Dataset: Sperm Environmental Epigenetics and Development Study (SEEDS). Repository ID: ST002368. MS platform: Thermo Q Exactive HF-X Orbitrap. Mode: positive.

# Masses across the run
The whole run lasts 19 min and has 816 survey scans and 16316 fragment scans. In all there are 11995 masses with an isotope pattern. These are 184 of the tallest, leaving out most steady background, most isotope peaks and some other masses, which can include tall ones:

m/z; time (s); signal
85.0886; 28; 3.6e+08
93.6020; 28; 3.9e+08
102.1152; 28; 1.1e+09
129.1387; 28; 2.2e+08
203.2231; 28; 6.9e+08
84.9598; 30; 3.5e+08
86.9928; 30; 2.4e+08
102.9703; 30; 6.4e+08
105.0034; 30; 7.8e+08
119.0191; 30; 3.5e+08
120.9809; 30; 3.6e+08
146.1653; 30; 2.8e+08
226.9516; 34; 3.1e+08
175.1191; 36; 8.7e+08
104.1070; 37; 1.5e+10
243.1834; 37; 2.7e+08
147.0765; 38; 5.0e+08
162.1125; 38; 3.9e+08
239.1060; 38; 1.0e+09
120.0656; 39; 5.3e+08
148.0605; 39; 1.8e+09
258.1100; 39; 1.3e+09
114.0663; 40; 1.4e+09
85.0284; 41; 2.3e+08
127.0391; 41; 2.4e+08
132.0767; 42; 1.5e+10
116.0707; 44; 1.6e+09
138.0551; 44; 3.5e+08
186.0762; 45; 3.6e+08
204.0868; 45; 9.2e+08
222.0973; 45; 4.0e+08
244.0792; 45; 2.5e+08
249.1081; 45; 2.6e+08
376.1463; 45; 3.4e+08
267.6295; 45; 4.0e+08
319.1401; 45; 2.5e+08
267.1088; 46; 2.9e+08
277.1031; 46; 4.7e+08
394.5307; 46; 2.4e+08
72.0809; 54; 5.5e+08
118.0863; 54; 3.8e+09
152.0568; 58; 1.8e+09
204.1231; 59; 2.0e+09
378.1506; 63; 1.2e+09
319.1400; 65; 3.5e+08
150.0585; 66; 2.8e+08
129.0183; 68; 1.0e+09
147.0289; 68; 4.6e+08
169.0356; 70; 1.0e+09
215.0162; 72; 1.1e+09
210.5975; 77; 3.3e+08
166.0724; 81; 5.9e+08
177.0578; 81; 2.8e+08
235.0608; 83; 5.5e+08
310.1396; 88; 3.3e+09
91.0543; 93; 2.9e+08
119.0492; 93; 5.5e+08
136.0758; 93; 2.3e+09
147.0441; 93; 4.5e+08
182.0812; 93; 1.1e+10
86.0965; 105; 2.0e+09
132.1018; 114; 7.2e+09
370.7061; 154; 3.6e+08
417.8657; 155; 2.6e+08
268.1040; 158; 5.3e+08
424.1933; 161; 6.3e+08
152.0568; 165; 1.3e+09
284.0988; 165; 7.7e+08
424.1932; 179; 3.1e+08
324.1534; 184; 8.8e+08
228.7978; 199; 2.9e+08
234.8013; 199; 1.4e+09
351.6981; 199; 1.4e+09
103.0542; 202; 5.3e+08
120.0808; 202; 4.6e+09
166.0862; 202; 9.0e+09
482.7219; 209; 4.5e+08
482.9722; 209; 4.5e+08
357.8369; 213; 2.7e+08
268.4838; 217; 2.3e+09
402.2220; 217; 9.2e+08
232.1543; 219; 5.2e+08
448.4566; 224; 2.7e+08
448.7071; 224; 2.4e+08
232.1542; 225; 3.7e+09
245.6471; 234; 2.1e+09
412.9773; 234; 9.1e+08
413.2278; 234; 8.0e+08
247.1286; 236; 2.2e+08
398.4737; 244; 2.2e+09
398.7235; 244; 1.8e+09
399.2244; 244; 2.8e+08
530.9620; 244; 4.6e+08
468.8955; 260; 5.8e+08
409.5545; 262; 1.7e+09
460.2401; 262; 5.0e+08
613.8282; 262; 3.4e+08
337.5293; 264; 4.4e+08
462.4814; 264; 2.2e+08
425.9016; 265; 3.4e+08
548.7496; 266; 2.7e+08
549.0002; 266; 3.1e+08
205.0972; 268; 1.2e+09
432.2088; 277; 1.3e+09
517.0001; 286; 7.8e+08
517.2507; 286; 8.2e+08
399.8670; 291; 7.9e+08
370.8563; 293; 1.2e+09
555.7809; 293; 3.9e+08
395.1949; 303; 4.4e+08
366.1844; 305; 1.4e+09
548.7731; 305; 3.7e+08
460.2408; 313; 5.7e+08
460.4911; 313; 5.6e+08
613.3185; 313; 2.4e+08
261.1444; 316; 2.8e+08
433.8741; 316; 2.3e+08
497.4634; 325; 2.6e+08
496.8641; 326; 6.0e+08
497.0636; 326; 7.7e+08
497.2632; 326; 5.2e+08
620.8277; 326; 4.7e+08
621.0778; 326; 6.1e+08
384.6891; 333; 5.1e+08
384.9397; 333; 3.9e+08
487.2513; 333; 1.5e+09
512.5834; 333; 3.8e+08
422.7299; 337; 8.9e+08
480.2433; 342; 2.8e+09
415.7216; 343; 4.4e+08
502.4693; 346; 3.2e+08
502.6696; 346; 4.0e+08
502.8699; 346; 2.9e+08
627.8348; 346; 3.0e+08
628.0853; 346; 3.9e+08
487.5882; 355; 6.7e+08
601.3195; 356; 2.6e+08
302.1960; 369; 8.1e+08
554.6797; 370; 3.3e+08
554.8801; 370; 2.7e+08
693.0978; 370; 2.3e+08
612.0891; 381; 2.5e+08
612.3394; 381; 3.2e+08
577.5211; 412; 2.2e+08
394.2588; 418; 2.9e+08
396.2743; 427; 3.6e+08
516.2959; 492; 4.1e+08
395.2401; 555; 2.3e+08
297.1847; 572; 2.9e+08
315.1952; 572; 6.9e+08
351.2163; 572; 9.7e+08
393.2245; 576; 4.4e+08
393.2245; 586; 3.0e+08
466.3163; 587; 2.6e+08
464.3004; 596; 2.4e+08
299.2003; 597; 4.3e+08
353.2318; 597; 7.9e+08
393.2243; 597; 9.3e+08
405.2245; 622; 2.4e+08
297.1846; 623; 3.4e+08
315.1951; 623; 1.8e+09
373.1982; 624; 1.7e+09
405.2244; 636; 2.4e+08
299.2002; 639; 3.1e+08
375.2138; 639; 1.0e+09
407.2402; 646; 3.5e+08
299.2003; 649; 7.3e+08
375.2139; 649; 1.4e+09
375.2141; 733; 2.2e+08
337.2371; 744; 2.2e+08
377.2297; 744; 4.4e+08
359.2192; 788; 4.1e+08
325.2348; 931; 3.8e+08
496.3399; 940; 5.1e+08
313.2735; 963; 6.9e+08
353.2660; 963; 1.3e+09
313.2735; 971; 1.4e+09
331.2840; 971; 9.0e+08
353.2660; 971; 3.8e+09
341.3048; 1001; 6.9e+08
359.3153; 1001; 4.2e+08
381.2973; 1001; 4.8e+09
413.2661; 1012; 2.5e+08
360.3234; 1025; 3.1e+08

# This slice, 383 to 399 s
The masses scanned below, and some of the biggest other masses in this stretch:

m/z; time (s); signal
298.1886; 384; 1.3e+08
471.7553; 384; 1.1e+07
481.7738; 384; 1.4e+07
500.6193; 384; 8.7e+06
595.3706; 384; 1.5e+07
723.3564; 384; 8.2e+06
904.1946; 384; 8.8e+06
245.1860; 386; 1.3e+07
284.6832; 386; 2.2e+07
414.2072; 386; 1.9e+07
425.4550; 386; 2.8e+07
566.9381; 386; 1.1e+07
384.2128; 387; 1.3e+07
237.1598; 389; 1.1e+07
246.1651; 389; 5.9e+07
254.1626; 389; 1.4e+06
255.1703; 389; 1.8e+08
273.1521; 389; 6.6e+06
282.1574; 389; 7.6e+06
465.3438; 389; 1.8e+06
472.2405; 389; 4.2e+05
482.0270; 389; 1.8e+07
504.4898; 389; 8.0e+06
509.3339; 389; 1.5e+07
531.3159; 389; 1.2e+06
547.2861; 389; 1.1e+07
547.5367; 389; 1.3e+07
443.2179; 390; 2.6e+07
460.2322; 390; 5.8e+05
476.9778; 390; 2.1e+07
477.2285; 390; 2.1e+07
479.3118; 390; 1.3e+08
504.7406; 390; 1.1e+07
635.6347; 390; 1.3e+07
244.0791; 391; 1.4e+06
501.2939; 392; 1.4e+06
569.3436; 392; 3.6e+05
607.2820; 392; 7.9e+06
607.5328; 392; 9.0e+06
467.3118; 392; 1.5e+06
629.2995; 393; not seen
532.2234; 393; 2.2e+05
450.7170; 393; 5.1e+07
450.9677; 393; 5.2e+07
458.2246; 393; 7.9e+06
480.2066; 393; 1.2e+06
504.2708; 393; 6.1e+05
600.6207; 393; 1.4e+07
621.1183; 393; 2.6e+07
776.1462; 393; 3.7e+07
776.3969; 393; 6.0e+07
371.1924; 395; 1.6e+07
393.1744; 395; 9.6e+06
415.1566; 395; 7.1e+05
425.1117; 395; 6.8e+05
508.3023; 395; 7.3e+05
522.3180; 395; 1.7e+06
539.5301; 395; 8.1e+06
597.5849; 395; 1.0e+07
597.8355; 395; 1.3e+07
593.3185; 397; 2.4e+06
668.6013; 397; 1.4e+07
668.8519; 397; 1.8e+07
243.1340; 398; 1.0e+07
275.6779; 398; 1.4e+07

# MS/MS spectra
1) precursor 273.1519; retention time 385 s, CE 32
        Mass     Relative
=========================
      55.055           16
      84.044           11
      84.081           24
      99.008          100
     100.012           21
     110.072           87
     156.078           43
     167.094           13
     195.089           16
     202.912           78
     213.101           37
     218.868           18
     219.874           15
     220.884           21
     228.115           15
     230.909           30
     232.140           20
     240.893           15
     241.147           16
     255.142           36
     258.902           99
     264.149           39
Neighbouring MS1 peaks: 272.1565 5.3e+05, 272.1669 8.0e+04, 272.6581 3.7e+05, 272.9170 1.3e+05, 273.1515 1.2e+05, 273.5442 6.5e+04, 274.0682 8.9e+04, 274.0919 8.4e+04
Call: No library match. No formula scored well. Losses from the precursor: H2O to 255.142. Small ions: 99.008 C4H3O3+, 55.055 C4H7+. The spectrum may be mixed.

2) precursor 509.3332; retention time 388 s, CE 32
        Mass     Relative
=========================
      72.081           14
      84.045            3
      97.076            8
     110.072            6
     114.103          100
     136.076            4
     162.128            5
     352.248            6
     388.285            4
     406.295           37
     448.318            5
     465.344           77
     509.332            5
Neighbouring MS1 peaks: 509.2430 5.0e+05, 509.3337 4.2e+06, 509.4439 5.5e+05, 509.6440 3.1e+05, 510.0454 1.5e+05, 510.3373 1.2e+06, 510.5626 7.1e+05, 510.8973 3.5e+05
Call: Ion formula probably C26H45N4O6+.
Peaks: 509.332 precursor | 465.344 C25H45N4O4+ | 448.318 C25H42N3O4+ | 406.295 C24H40NO4+ | 352.248 C20H34NO4+ | 162.128 C11H16N+ | 114.103 C5H12N3+ | 110.072 C5H8N3+ | 97.076 C5H9N2+ | 72.081 C4H10N+

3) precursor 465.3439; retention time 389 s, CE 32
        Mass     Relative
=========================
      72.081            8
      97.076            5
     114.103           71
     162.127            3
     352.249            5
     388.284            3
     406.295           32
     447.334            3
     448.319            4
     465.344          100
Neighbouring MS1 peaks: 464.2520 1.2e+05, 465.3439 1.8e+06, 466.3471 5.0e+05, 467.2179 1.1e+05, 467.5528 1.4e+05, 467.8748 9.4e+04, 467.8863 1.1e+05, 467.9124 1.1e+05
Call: The ion is C25H45N4O4+.
Peaks: 465.344 precursor | 448.319 C25H42N3O4+ | 406.295 C24H40NO4+ | 388.284 C24H38NO3+ | 352.249 C20H34NO4+ | 114.103 C5H12N3+ | 97.076 C5H9N2+ | 72.081 C4H10N+

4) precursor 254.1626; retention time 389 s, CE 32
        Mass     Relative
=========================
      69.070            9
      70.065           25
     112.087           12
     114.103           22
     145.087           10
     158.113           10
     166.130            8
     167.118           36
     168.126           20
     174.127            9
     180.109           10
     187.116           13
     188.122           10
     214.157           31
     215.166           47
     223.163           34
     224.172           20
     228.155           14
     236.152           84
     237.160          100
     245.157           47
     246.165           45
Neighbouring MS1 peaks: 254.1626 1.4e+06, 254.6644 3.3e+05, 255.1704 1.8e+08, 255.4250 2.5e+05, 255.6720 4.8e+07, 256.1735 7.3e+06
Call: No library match. No formula scored well. Losses from the precursor: H2O to 236.152. Small ions: 167.118 C9H15N2O+, 114.103 C5H12N3+, 112.087 C5H10N3+, 70.065 C4H8N+, 69.070 C5H9+. Commonly read as 70.065 (proline immonium), though other structures fit.

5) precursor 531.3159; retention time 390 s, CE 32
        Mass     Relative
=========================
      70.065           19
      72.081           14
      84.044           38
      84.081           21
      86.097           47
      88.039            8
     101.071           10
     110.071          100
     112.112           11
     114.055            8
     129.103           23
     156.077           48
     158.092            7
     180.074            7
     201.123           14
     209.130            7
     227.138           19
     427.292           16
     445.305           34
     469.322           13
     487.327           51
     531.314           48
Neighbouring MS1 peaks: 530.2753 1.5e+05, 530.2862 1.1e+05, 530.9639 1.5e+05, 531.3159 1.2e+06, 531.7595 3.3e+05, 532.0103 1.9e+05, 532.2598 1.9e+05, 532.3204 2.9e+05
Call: Ion formula probably C26H44N4NaO6+. Another ion of the same compound would help confirm this.
Peaks: 531.314 precursor | 487.327 C25H44N4NaO4+ | 227.138 C11H19N2O3+ | 201.123 C9H17N2O3+ | 180.074 C6H11N3NaO2+ | 158.092 C6H12N3O2+ | 156.077 C6H10N3O2+ | 129.103 C6H13N2O+ | 114.055 C5H8NO2+ | 112.112 C7H14N+ | 110.071 C5H8N3+ | 101.071 C4H9N2O+ | 88.039 C3H6NO2+ | 86.097 C5H12N+ | 84.081 C5H10N+ | 84.044 C4H6NO+ | 72.081 C4H10N+ | 70.065 C4H8N+

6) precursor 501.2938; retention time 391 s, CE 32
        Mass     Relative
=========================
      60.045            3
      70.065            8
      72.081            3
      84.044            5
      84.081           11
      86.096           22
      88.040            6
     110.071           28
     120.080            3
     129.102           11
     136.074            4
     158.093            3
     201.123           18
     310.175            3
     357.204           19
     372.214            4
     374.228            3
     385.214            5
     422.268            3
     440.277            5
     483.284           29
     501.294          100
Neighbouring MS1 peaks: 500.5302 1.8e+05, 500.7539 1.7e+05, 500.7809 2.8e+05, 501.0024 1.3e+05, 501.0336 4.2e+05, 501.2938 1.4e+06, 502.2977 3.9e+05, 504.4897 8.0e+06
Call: The ion is C26H42N2NaO6+. Another ion of the same compound would help confirm this.
Peaks: 501.294 precursor | 483.284 C26H40N2NaO5+ | 440.277 C25H39NNaO4+ | 422.268 C25H37NNaO3+ | 372.214 C20H31NNaO4+ | 201.123 C9H17N2O3+ | 136.074 C6H11NNaO+ | 129.102 C6H13N2O+ | 120.080 C8H10N+ | 88.040 C3H6NO2+ | 86.096 C5H12N+ | 84.081 C5H10N+ | 84.044 C4H6NO+ | 72.081 C4H10N+ | 70.065 C4H8N+ | 60.045 C2H6NO+

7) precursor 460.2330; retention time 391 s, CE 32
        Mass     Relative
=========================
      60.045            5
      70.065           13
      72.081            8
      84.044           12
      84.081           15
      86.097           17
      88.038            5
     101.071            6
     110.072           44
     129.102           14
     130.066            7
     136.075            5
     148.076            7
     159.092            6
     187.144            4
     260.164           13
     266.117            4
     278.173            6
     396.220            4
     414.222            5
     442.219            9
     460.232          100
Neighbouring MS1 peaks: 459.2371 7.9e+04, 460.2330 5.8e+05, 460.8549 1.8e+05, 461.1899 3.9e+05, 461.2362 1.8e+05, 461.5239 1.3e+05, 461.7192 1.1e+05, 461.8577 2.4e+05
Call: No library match. No formula scored well. Small ions: 159.092 C10H11N2+, 129.102 C6H13N2O+, 110.072 C5H8N3+, 101.071 C4H9N2O+, 86.097 C5H12N+, 84.081 C5H10N+, 84.044 C4H6NO+, 72.081 C4H10N+, 70.065 C4H8N+, 60.045 C2H6NO+. Commonly read as 110.072 (histidine immonium), 86.097 (leucine or isoleucine immonium), 84.081 (lysine or pipecolate immonium), though other structures fit.

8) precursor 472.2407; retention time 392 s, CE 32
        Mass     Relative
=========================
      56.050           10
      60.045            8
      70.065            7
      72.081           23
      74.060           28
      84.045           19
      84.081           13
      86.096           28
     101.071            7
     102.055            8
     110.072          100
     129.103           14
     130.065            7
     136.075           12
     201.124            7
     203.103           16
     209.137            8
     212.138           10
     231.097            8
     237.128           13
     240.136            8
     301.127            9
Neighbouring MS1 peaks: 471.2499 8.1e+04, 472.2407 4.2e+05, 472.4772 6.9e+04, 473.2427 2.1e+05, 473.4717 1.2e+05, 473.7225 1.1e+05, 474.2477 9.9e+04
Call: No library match. No formula scored well. Small ions: 130.065 C9H8N+, 129.103 C6H13N2O+, 110.072 C5H8N3+, 102.055 C4H8NO2+, 101.071 C4H9N2O+, 86.096 C5H12N+, 84.081 C5H10N+, 84.045 C4H6NO+, 74.060 C3H8NO+, 72.081 C4H10N+, 70.065 C4H8N+, 60.045 C2H6NO+, 56.050 C3H6N+. Commonly read as 110.072 (histidine immonium), 86.096 (leucine or isoleucine immonium), 84.045 (glutamate or glutamine fragment), though other structures fit.

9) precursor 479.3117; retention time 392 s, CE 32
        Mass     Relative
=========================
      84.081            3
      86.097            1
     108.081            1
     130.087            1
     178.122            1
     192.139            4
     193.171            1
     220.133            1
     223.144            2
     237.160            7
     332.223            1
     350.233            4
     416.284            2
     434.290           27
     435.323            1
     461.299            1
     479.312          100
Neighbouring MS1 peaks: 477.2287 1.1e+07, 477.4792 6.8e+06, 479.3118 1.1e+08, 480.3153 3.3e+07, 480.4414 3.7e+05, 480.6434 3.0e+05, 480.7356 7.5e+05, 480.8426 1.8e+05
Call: The ion is C26H43N2O6+. Class: Carboxylic acids and derivatives.
Peaks: 479.312 precursor | 435.323 C25H43N2O4+ | 434.290 C25H40NO5+ | 350.233 C20H32NO4+ | 332.223 C20H30NO3+ | 237.160 C13H21N2O2+ | 223.144 C12H19N2O2+ | 220.133 C13H18NO2+ | 192.139 C12H18NO+ | 178.122 C11H16NO+ | 108.081 C7H10N+ | 86.097 C5H12N+ | 84.081 C5H10N+

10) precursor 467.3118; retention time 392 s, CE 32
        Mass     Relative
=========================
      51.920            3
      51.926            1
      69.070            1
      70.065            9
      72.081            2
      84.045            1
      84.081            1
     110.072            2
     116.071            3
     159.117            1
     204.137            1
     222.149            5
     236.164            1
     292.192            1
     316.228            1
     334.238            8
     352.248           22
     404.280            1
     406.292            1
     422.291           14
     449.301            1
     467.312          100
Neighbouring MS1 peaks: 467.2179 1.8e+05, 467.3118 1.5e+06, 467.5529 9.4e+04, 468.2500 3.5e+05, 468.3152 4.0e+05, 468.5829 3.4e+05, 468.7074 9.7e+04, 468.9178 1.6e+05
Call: Best formula C25H42N2O6 as [M+H]+; not identified further.
Peaks: 467.312 precursor | 422.291 C24H40NO5+ | 404.280 C24H38NO4+ | 352.248 C20H34NO4+ | 334.238 C20H32NO3+ | 316.228 C20H30NO2+ | 222.149 C13H20NO2+ | 159.117 C12H15+ | 116.071 C5H10NO2+ | 84.045 C4H6NO+ | 72.081 C4H10N+ | 70.065 C4H8N+

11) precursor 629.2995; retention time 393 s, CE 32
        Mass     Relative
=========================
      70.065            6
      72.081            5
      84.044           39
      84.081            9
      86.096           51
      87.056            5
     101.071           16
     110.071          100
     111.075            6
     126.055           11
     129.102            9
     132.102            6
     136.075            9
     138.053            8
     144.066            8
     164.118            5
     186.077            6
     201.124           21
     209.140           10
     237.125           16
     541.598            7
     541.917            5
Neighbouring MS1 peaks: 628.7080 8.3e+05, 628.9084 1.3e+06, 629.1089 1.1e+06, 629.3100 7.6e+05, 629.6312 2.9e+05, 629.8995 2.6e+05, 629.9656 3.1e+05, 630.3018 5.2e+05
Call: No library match. No formula scored well. Small ions: 144.066 C6H10NO3+, 132.102 C6H14NO2+, 129.102 C6H13N2O+, 126.055 C6H8NO2+, 110.071 C5H8N3+, 101.071 C4H9N2O+, 86.096 C5H12N+, 84.081 C5H10N+, 84.044 C4H6NO+, 72.081 C4H10N+, 70.065 C4H8N+. Commonly read as 110.071 (histidine immonium), 86.096 (leucine or isoleucine immonium), 84.044 (glutamate or glutamine fragment), though other structures fit.

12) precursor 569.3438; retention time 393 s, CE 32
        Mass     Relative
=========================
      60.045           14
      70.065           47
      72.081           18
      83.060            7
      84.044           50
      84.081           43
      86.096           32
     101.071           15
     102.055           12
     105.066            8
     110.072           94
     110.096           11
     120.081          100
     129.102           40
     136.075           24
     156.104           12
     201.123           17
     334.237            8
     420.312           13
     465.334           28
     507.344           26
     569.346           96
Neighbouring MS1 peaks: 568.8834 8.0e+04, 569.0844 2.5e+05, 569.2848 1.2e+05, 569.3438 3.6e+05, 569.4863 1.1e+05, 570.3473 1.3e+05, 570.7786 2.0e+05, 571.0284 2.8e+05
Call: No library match. No formula scored well. Small ions: 136.075 C8H10NO+, 129.102 C6H13N2O+, 120.081 C8H10N+, 110.096 C7H12N+, 110.072 C5H8N3+, 105.066 C3H9N2O2+, 102.055 C4H8NO2+, 101.071 C4H9N2O+, 86.096 C5H12N+, 84.081 C5H10N+, 84.044 C4H6NO+, 83.060 C4H7N2+, 72.081 C4H10N+, 70.065 C4H8N+, 60.045 C2H6NO+. Commonly read as 136.075 (tyrosine immonium), 120.081 (phenylalanine immonium), 110.072 (histidine immonium), though other structures fit. The spectrum may be mixed.

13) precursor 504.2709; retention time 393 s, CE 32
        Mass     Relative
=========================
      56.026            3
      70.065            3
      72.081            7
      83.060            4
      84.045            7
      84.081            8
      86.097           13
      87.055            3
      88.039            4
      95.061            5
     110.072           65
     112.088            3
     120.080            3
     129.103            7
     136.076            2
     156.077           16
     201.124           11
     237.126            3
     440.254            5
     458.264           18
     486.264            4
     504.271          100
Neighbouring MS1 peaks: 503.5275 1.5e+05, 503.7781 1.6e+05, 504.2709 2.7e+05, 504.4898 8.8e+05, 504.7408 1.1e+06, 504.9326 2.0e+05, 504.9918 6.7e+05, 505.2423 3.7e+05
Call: Ion formula probably C26H38N3O7+. Another ion of the same compound would help confirm this. The spectrum may be mixed.
Peaks: 504.271 precursor | 458.264 C25H36N3O5+ | 440.254 C25H34N3O4+ | 201.124 C9H17N2O3+ | 156.077 C6H10N3O2+ | 129.103 C6H13N2O+ | 120.080 C8H10N+ | 112.088 C5H10N3+ | 110.072 C5H8N3+ | 95.061 C5H7N2+ | 88.039 C3H6NO2+ | 87.055 C3H7N2O+ | 86.097 C5H12N+ | 84.081 C5H10N+ | 84.045 C4H6NO+ | 83.060 C4H7N2+ | 72.081 C4H10N+ | 70.065 C4H8N+

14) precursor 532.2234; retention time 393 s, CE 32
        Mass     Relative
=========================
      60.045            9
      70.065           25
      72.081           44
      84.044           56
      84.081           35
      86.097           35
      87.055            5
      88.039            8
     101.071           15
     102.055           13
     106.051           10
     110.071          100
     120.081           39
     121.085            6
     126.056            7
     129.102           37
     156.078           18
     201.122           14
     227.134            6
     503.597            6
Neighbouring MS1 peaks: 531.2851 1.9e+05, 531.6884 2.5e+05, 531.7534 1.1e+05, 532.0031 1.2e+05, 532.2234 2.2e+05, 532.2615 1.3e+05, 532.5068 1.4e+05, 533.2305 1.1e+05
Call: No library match. Candidate ion formulas, none certain: C33H30N3O4+ 0.49. Small ions: 120.081 C8H10N+, 110.071 C5H8N3+, 102.055 C4H8NO2+, 101.071 C4H9N2O+, 87.055 C3H7N2O+, 86.097 C5H12N+, 84.081 C5H10N+, 84.044 C4H6NO+, 72.081 C4H10N+, 70.065 C4H8N+, 60.045 C2H6NO+. Commonly read as 120.081 (phenylalanine immonium), 110.071 (histidine immonium), 86.097 (leucine or isoleucine immonium), though other structures fit. The spectrum may be mixed.

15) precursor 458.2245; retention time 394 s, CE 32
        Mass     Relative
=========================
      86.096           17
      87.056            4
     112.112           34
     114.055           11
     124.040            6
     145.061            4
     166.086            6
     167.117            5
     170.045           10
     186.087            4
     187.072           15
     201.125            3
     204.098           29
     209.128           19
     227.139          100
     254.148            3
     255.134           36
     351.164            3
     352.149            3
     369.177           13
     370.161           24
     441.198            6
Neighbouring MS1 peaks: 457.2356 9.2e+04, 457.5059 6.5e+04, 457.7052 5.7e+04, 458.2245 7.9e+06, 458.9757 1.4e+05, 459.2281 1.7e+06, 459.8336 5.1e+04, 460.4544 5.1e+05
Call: Ion C19H32N5O8+, likely [M+H]+ of C19H31N5O8; structure open.
Peaks: 441.198 C19H29N4O8+ | 370.161 C16H24N3O7+ | 369.177 C16H25N4O6+ | 255.134 C12H19N2O4+ | 227.139 C11H19N2O3+ | 209.128 C11H17N2O2+ | 204.098 C7H14N3O4+ | 187.072 C7H11N2O4+ | 170.045 C7H8NO4+ | 167.117 C9H15N2O+ | 166.086 C9H12NO2+ | 124.040 C6H6NO2+ | 114.055 C5H8NO2+ | 112.112 C7H14N+ | 87.056 C3H7N2O+ | 86.096 C5H12N+

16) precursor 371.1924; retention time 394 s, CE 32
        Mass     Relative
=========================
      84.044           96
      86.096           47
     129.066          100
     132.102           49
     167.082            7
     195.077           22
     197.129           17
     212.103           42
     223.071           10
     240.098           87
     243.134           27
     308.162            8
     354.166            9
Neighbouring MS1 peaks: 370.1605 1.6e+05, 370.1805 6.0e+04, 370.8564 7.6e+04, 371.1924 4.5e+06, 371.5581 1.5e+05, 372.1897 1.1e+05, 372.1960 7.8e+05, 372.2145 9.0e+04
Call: Ion C16H27N4O6+, likely [M+H]+ of C16H26N4O6; structure open.
Peaks: 354.166 C16H24N3O6+ | 308.162 C15H22N3O4+ | 243.134 C11H19N2O4+ | 240.098 C10H14N3O4+ | 223.071 C10H11N2O4+ | 212.103 C9H14N3O3+ | 197.129 C10H17N2O2+ | 195.077 C9H11N2O3+ | 167.082 C8H11N2O2+ | 132.102 C6H14NO2+ | 129.066 C5H9N2O2+ | 86.096 C5H12N+ | 84.044 C4H6NO+
Possible structures for C16H26N4O6 [M+H]+ (probability): CC(C)CC(NC(=O)C(CCC(N)=O)NC(=O)C1CCC(=O)N1)C(=O)O (in silico): 9% | CCC(C)C(NC(=O)C(CCC(N)=O)NC(=O)C1CCC(=O)N1)C(=O)O (in silico): 3% | something else: 88%

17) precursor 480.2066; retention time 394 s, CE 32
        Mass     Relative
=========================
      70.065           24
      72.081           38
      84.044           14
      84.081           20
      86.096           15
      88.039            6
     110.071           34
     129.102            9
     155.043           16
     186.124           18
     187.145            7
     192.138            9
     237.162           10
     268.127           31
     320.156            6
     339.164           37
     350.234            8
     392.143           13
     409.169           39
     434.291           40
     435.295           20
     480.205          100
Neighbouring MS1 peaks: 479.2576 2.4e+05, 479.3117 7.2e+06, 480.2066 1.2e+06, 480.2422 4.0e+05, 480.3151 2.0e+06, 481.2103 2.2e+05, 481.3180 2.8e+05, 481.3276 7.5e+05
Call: Comes out with scan 15, and the two masses fit one molecule, C19H31N5O8, as [M+H]+ there and [M+Na]+ here. So this ion is probably C19H31N5NaO8+.
Peaks: 480.205 precursor | 409.169 C16H26N4NaO7+ | 392.143 C16H23N3NaO7+ | 339.164 C13H24N4NaO5+ | 320.156 C11H22N5O6+ | 268.127 C10H19N3NaO4+ | 192.138 C12H18NO+ | 187.145 C9H19N2O2+ | 186.124 C8H16N3O2+ | 155.043 C4H8N2NaO3+ | 129.102 C6H13N2O+ | 110.071 C5H8N3+ | 88.039 C3H6NO2+ | 86.096 C5H12N+ | 84.081 C5H10N+ | 84.044 C4H6NO+ | 72.081 C4H10N+ | 70.065 C4H8N+

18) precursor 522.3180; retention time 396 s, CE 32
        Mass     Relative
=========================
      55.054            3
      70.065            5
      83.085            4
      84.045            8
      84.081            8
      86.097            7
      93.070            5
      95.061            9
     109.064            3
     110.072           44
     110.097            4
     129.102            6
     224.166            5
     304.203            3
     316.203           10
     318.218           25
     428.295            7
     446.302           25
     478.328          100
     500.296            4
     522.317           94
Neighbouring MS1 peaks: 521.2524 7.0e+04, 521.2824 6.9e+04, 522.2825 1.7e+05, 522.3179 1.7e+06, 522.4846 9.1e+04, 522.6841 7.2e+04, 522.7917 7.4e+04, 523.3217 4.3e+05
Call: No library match. Candidate ion formulas, none certain: C27H44N3O7+ 0.45. Losses from the precursor: CO2 to 478.328. Small ions: 129.102 C6H13N2O+, 110.072 C5H8N3+, 95.061 C5H7N2+, 86.097 C5H12N+, 84.081 C5H10N+, 84.045 C4H6NO+, 70.065 C4H8N+. Commonly read as 110.072 (histidine immonium), though other structures fit.

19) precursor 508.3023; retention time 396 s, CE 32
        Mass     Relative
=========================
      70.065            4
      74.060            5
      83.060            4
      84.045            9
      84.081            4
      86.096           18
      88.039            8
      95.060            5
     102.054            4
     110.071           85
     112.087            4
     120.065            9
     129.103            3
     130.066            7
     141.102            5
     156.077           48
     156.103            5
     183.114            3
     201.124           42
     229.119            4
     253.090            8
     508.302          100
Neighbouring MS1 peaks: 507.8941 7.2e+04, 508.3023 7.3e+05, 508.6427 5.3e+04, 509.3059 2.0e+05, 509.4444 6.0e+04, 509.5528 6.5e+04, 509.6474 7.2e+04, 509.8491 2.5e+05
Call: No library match. Candidate ion formulas, none certain: C26H42N3O7+ 0.71. Top candidate: [M+H]+ of C26H41N3O7. Assuming C26H42N3O7+: peaks explained: 229.119 C10H17N2O4+, 201.124 C9H17N2O3+, 156.103 C8H14NO2+, 156.077 C6H10N3O2+, 141.102 C7H13N2O+, 130.066 C9H8N+, 120.065 C4H10NO3+, 112.087 C5H10N3+, 110.071 C5H8N3+, 102.054 C4H8NO2+, 95.060 C5H7N2+, 88.039 C3H6NO2+, 86.096 C5H12N+, 84.081 C5H10N+, 84.045 C4H6NO+, 83.060 C4H7N2+, 74.060 C3H8NO+, 70.065 C4H8N+.

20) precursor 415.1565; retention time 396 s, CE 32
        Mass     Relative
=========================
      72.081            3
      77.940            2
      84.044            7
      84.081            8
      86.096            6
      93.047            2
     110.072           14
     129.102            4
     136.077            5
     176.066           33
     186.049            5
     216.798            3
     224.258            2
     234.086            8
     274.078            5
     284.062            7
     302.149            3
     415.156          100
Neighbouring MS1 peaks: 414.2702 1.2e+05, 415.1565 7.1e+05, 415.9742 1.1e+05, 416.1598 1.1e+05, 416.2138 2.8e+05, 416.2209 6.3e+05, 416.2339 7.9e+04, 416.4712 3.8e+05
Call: Appears at about the same time as scan 16, and together they fit one molecule, C16H26N4O6, as [M+H]+ there and [M+2Na-H]+ here. Going by this scan only: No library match. No formula scored well. Small ions: 129.102 C6H13N2O+, 110.072 C5H8N3+, 86.096 C5H12N+, 84.081 C5H10N+, 84.044 C4H6NO+, 72.081 C4H10N+. Commonly read as 110.072 (histidine immonium), 86.096 (leucine or isoleucine immonium), 84.081 (lysine or pipecolate immonium), though other structures fit.

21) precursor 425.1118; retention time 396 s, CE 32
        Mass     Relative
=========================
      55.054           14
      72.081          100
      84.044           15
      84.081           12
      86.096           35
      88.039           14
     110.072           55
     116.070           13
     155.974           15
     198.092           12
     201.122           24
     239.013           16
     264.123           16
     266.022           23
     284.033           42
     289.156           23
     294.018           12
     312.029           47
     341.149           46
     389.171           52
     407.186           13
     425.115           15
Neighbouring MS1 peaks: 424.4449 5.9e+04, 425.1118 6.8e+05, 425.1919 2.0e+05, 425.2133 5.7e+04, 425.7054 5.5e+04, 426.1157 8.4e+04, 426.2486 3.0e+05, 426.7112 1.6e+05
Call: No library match. No formula scored well. Small ions: 116.070 C5H10NO2+, 110.072 C5H8N3+, 88.039 C3H6NO2+, 86.096 C5H12N+, 84.081 C5H10N+, 84.044 C4H6NO+, 72.081 C4H10N+, 55.054 C4H7+. Commonly read as 110.072 (histidine immonium), 86.096 (leucine or isoleucine immonium), 84.044 (glutamate or glutamine fragment), though other structures fit.

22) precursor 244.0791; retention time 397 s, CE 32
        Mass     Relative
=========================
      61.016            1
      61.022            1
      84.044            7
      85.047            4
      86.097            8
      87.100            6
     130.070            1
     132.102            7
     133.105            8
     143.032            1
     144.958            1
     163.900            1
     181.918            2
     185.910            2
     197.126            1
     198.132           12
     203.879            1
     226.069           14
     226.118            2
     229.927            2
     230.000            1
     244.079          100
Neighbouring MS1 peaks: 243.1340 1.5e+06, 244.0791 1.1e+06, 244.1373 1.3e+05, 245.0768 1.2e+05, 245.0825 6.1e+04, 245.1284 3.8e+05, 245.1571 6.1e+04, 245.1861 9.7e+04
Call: The ion is C8H15NNaO6+. A better scan would help confirm this.

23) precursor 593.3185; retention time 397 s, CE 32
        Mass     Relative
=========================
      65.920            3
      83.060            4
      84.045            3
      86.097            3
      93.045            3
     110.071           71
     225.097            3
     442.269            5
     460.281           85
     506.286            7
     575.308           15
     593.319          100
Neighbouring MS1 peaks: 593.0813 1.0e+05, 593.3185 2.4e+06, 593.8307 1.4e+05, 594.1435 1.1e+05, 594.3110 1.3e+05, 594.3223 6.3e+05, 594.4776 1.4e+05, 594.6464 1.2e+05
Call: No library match. Candidate ion formulas, none certain: C29H45N4O9+ 0.65. Top candidate: [M+H]+ of C29H44N4O9. Assuming C29H45N4O9+: peaks explained: 575.308 C29H43N4O8+, 506.286 C26H40N3O7+, 460.281 C25H38N3O5+, 442.269 C25H36N3O4+, 110.071 C5H8N3+, 86.097 C5H12N+, 83.060 C4H7N2+. Losses from the precursor: H2O to 575.308.

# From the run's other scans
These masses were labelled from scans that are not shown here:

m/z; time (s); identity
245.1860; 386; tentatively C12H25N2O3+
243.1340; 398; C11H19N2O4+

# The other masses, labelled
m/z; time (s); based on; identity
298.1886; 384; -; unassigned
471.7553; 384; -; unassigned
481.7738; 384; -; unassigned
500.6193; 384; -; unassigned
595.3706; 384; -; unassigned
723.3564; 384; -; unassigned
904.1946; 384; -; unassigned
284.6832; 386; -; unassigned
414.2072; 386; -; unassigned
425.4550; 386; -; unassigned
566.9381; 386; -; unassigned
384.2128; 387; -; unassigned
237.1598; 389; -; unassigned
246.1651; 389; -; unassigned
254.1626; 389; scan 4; unassigned
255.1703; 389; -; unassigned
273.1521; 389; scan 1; unassigned
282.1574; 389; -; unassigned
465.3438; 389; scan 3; C25H45N4O4+
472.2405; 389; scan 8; unassigned
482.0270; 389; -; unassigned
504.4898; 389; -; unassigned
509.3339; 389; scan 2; tentatively C26H45N4O6+
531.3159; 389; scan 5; tentatively C26H44N4NaO6+
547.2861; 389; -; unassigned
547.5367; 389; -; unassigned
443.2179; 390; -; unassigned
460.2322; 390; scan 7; unassigned
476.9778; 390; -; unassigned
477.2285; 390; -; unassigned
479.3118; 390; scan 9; C26H43N2O6+
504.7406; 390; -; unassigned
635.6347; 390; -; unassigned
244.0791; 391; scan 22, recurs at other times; probably C8H15NNaO6+ (perhaps background, or a peak's tail)
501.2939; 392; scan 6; probably C26H42N2NaO6+
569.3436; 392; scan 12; unassigned
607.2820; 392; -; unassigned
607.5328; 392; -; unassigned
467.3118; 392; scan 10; probably C25H42N2O6 [M+H]+
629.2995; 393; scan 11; unassigned
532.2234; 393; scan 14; unassigned
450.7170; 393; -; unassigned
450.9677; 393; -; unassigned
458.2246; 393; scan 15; probably C19H31N5O8 [M+H]+
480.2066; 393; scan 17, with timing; probably [M+Na]+ of the molecule that gives 458.2246 (C19H31N5O8)
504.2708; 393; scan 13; tentatively C26H38N3O7+ (the spectrum may be mixed)
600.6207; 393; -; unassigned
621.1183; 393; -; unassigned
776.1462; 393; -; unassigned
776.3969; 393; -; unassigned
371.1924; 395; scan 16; probably C16H26N4O6 [M+H]+
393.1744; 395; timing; probably [M+Na]+ of the molecule that gives 371.1924 (C16H26N4O6)
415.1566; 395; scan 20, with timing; probably [M+2Na-H]+ of the molecule that gives 371.1924 (C16H26N4O6)
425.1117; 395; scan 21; unassigned
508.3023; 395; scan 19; unassigned
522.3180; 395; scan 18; unassigned
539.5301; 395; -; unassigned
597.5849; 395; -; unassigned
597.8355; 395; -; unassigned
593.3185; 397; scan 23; unassigned
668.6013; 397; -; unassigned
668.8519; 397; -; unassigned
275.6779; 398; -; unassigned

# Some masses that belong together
- At 393 s, 2 masses probably come from one molecule, C19H31N5O8: 458.2246 [M+H]+ and 480.2066 [M+Na]+.
- At 395 s, 3 masses probably come from one molecule, C16H26N4O6: 371.1924 [M+H]+, 393.1744 [M+Na]+ and 415.1566 [M+2Na-H]+.